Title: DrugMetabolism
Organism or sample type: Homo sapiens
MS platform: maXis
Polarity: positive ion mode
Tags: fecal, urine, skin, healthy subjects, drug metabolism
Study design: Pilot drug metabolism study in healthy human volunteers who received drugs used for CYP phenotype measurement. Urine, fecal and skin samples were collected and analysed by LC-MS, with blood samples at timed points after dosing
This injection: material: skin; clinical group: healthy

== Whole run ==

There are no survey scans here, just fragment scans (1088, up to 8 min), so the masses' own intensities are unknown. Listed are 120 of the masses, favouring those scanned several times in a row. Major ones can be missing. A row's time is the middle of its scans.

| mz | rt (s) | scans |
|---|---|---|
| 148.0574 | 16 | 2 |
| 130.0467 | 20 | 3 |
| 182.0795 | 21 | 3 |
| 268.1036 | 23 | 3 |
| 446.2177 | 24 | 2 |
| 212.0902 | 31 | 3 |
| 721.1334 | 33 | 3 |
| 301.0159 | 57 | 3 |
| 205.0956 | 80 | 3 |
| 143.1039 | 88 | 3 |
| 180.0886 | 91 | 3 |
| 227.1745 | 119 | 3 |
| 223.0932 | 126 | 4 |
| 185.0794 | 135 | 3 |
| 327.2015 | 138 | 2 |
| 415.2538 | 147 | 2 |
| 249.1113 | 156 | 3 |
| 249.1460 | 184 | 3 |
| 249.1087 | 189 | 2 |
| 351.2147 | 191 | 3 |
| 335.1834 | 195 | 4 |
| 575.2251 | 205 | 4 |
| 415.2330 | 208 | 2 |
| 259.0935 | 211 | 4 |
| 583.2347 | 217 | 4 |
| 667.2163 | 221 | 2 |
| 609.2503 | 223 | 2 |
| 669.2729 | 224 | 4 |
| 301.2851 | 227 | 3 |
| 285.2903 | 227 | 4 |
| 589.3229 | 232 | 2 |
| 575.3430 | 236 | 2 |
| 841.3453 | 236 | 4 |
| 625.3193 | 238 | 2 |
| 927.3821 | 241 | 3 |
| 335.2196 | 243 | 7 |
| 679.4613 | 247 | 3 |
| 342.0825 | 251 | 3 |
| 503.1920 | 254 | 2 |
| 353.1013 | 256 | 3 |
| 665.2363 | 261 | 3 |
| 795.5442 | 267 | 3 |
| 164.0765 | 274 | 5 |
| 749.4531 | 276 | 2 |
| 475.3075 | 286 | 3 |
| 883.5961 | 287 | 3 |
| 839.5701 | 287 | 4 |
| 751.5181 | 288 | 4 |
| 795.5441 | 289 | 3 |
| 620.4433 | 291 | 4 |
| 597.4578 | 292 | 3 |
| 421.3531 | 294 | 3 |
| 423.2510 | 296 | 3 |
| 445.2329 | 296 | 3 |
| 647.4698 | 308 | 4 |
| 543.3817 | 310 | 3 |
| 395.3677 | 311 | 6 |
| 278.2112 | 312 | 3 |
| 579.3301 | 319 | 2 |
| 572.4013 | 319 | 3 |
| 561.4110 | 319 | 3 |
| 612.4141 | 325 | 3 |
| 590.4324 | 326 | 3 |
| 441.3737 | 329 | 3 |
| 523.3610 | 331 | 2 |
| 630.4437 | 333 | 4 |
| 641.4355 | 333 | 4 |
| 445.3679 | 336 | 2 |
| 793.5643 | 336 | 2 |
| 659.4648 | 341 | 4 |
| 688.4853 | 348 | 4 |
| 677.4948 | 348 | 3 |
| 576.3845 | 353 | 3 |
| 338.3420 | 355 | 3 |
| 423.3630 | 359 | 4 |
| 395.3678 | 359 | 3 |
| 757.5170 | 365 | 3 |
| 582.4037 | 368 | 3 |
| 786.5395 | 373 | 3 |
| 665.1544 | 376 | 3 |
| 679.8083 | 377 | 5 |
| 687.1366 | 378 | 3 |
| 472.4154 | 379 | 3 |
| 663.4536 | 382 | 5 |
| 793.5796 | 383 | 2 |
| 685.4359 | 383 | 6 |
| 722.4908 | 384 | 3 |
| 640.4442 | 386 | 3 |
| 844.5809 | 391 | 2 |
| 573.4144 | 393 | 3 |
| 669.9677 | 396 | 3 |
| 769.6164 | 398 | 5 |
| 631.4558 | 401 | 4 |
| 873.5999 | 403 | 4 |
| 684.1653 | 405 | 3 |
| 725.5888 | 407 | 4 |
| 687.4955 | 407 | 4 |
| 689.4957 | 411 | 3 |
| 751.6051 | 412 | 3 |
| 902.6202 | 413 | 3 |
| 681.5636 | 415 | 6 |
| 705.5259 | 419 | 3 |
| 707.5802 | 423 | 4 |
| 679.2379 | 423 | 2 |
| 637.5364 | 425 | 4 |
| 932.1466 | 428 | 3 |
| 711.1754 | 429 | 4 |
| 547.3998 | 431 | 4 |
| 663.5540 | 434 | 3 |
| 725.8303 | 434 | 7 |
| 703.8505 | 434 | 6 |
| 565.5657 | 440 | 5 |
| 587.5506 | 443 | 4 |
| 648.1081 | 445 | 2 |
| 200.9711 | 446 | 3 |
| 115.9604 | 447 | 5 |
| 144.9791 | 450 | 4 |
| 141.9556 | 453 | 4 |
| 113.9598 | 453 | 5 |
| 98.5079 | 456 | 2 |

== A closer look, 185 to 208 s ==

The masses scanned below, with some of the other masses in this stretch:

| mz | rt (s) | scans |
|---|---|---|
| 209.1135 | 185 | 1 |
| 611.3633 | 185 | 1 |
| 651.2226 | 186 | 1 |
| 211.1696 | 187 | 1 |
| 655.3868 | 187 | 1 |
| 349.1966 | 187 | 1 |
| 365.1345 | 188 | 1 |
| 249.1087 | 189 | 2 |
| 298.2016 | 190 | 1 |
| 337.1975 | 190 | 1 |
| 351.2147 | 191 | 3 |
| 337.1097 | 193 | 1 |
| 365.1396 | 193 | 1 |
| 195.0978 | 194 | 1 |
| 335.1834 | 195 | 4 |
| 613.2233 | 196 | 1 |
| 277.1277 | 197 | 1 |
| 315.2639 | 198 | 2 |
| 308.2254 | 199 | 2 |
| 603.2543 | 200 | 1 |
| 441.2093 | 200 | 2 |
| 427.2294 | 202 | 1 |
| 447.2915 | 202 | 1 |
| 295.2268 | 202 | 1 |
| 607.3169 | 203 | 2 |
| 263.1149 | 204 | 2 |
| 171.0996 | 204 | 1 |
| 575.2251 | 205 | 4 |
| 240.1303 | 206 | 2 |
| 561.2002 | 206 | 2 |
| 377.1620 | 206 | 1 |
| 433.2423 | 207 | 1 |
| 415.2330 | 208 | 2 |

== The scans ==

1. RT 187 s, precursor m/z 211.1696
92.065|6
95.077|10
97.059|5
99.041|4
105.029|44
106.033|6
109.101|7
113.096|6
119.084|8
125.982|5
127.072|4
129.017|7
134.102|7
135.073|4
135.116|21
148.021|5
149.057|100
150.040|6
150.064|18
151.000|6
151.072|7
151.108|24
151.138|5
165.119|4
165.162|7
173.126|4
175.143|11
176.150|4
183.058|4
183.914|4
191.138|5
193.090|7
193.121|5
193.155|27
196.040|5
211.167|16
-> Composition C13H23O2+; not identified further. A better scan would help confirm this. Much of the strong signal is not assigned to this ion.

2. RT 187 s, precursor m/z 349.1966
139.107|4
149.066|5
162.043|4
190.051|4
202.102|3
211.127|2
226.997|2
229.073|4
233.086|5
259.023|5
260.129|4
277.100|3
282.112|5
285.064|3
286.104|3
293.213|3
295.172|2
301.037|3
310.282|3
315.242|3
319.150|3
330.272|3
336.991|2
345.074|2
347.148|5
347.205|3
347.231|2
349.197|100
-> Best ion formula, uncertain: C20H29O5+. A better scan would help confirm this.

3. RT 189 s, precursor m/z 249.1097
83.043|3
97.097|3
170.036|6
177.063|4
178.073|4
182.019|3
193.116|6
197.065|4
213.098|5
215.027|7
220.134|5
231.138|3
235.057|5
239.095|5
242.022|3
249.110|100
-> Best ion formula, uncertain: C12H18NaO4+. Another ion of the same compound would help confirm this.

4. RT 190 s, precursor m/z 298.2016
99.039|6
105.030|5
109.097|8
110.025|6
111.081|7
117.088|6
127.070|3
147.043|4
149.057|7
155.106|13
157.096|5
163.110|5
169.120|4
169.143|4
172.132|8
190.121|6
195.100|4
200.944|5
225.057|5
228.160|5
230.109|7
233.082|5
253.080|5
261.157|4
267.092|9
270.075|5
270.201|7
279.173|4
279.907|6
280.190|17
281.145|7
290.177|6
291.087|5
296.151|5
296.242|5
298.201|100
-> Best ion formula, uncertain: C16H28NO4+.

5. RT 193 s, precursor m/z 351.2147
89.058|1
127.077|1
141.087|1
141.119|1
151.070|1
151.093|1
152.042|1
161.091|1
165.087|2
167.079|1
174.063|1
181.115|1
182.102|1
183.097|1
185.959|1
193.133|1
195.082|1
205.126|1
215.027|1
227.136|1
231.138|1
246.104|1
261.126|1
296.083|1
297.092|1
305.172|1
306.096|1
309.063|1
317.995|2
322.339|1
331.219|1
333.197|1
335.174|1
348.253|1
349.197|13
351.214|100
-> Best ion formula, uncertain: C18H32NaO5+. A better scan would help confirm this.

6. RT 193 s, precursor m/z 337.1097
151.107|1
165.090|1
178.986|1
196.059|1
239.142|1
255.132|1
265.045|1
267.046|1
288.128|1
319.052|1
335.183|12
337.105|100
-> Best ion formula, uncertain: C20H17O5+. May be an in-source fragment.

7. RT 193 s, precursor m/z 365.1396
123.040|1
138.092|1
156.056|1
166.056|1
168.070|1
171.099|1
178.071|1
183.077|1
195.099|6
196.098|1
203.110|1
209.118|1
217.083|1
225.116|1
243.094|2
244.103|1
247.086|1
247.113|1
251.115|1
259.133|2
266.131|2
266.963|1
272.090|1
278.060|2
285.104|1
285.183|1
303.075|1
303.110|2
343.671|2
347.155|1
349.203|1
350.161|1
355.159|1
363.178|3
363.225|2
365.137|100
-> Neutral losses: SO3 to 285.183. Small ions: 138.092 C8H12NO+. Formula: undetermined. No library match.

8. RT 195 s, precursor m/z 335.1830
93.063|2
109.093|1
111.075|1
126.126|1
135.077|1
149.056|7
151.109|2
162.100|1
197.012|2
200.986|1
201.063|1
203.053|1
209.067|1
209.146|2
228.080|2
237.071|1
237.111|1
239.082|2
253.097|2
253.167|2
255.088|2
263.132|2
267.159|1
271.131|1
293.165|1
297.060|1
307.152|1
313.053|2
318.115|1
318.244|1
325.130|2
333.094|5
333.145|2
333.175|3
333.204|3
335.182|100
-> Best ion formula, uncertain: C17H28NaO5+. Another ion of the same compound would help confirm this.

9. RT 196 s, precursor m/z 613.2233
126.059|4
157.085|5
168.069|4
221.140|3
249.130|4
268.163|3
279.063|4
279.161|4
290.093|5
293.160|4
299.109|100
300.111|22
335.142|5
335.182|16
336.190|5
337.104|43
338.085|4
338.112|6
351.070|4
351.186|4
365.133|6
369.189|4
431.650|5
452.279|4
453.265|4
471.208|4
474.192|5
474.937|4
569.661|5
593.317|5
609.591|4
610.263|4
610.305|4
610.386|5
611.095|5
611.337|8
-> Ranked ion formulas (unconfirmed): C39H33O7+, score 0.15. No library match.

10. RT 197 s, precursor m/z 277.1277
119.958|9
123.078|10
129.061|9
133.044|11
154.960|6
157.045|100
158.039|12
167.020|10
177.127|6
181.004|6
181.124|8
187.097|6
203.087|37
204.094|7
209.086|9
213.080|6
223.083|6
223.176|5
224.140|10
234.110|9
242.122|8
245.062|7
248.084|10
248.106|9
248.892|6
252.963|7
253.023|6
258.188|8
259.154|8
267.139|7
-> Composition C12H21O7+; not identified further. Much of the strong signal is not assigned to this ion.

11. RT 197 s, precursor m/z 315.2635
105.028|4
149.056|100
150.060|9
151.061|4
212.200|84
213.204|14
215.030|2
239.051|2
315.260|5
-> Composition C17H35N2O3+; not identified further. A better scan would help confirm this. Much of the strong signal is not assigned to this ion.

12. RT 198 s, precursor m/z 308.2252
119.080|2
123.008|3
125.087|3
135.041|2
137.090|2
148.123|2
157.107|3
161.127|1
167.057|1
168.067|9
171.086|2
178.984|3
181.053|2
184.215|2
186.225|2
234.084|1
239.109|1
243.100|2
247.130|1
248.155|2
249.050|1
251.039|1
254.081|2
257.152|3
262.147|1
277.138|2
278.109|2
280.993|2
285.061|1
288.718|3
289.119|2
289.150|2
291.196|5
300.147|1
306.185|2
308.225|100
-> Neutral losses: NH3 to 291.196. Small ions: 119.080 C4H11N2O2+. Formula: undetermined. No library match.

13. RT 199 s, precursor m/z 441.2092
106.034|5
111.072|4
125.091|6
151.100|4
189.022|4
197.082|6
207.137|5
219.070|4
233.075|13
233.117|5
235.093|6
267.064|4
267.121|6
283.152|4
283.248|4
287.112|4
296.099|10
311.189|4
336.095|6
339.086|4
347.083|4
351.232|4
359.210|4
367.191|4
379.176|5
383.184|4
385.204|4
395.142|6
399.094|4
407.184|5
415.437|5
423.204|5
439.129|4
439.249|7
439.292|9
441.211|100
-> Composition C20H34NaO9+; not identified further. A better scan would help confirm this.

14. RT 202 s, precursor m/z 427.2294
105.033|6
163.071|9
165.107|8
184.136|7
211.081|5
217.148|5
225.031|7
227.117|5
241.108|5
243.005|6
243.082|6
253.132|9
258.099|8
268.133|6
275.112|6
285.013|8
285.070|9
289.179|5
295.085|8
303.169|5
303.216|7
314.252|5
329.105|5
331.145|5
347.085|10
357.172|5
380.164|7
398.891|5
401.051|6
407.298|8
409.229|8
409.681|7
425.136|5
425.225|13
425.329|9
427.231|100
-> Composition C20H36NaO8+; not identified further. Another ion of the same compound would help confirm this.

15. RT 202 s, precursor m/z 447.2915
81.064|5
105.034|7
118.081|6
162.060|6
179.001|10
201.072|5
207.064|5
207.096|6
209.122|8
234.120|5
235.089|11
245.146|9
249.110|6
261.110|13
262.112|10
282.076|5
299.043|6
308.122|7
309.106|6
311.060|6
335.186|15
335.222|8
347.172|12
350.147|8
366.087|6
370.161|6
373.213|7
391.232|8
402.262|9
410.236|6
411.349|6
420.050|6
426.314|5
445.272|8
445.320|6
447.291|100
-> Best ion formula, uncertain: C21H44NaO8+. Another ion of the same compound would help confirm this.

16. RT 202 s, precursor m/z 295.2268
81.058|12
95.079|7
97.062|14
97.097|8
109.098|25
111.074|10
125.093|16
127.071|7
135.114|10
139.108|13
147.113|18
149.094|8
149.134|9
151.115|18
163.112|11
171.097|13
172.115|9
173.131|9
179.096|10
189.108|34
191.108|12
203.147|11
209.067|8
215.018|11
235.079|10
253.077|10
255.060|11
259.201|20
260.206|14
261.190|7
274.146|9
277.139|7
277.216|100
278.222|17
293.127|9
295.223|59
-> Composition C18H31O3+; not identified further. Much of the strong signal is not assigned to this ion.

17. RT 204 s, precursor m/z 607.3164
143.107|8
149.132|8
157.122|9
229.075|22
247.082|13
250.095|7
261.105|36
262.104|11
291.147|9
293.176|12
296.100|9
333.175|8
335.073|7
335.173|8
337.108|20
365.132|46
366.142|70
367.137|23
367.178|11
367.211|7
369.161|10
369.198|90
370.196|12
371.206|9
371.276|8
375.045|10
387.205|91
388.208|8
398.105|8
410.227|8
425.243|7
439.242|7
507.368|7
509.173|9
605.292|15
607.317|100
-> Best ion formula, uncertain: C33H43N4O7+. A better scan would help confirm this. Estimated probability 0.70.
Fragment ions: m/z 143.107 C8H15O2+; m/z 149.132 C11H17+; m/z 157.122 C9H17O2+; m/z 250.095 C15H12N3O+; m/z 261.105 C10H17N2O6+; m/z 291.147 C19H19N2O+; m/z 296.100 C16H14N3O3+; m/z 333.175 C13H25N4O6+; m/z 337.108 C20H17O5+; m/z 365.132 C17H21N2O7+; m/z 366.142 C20H20N3O4+; m/z 367.137 C19H19N4O4+; m/z 607.317 C33H43N4O7+ (precursor)

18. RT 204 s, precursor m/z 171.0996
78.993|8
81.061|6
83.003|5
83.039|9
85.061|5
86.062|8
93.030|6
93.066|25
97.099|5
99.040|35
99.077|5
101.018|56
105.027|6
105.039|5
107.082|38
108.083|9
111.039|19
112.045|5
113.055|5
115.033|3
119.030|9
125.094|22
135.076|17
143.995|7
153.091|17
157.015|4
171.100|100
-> Composition C9H15O3+; not identified further. A better scan would help confirm this. Much of the strong signal is not assigned to this ion.

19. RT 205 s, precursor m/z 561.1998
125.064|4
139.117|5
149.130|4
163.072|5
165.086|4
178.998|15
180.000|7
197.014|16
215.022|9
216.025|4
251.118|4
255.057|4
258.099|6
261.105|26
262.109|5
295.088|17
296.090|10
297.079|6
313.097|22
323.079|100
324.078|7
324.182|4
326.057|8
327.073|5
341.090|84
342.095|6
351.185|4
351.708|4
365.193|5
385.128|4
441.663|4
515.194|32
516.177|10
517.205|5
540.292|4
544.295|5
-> Best ion formula, uncertain: C29H29F4N2O5+. A better scan would help confirm this. Estimated probability 0.70.
Fragment ions: m/z 326.057 C19H8F4N+; m/z 515.194 C28H27F4N2O3+; m/z 516.177 C28H26F4NO4+; m/z 517.205 C28H29F4N2O3+

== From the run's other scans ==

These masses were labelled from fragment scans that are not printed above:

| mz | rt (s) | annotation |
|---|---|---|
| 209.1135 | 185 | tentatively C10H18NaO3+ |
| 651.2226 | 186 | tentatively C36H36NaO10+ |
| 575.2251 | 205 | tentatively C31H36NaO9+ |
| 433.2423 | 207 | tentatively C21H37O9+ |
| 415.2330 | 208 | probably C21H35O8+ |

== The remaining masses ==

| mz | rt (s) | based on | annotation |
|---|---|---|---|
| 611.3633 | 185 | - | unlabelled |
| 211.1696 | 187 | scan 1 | probably C13H23O2+ (the spectrum may be mixed) |
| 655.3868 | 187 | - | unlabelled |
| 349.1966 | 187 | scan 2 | tentatively C20H29O5+ |
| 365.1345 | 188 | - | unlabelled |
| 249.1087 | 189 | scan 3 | tentatively C12H18NaO4+ |
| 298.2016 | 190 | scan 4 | tentatively C16H28NO4+ |
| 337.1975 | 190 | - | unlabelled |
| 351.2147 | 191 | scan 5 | tentatively C18H32NaO5+ |
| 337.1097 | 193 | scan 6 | tentatively C20H17O5+ |
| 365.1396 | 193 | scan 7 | unlabelled |
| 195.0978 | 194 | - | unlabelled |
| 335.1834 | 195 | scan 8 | tentatively C17H28NaO5+ |
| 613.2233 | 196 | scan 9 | unlabelled |
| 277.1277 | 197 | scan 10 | probably C12H21O7+ (the spectrum may be mixed) |
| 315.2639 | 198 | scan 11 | probably C17H35N2O3+ (the spectrum may be mixed) |
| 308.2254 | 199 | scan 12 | unlabelled |
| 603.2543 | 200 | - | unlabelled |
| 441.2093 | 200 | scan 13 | probably C20H34NaO9+ |
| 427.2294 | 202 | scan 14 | probably C20H36NaO8+ |
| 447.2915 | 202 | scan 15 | tentatively C21H44NaO8+ |
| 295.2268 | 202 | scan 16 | probably C18H31O3+ (the spectrum may be mixed) |
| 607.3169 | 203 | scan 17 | tentatively C33H43N4O7+ |
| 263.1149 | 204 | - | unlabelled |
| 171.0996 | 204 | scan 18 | probably C9H15O3+ (the spectrum may be mixed) |
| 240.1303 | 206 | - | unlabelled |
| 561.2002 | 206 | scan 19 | tentatively C29H29F4N2O5+ |
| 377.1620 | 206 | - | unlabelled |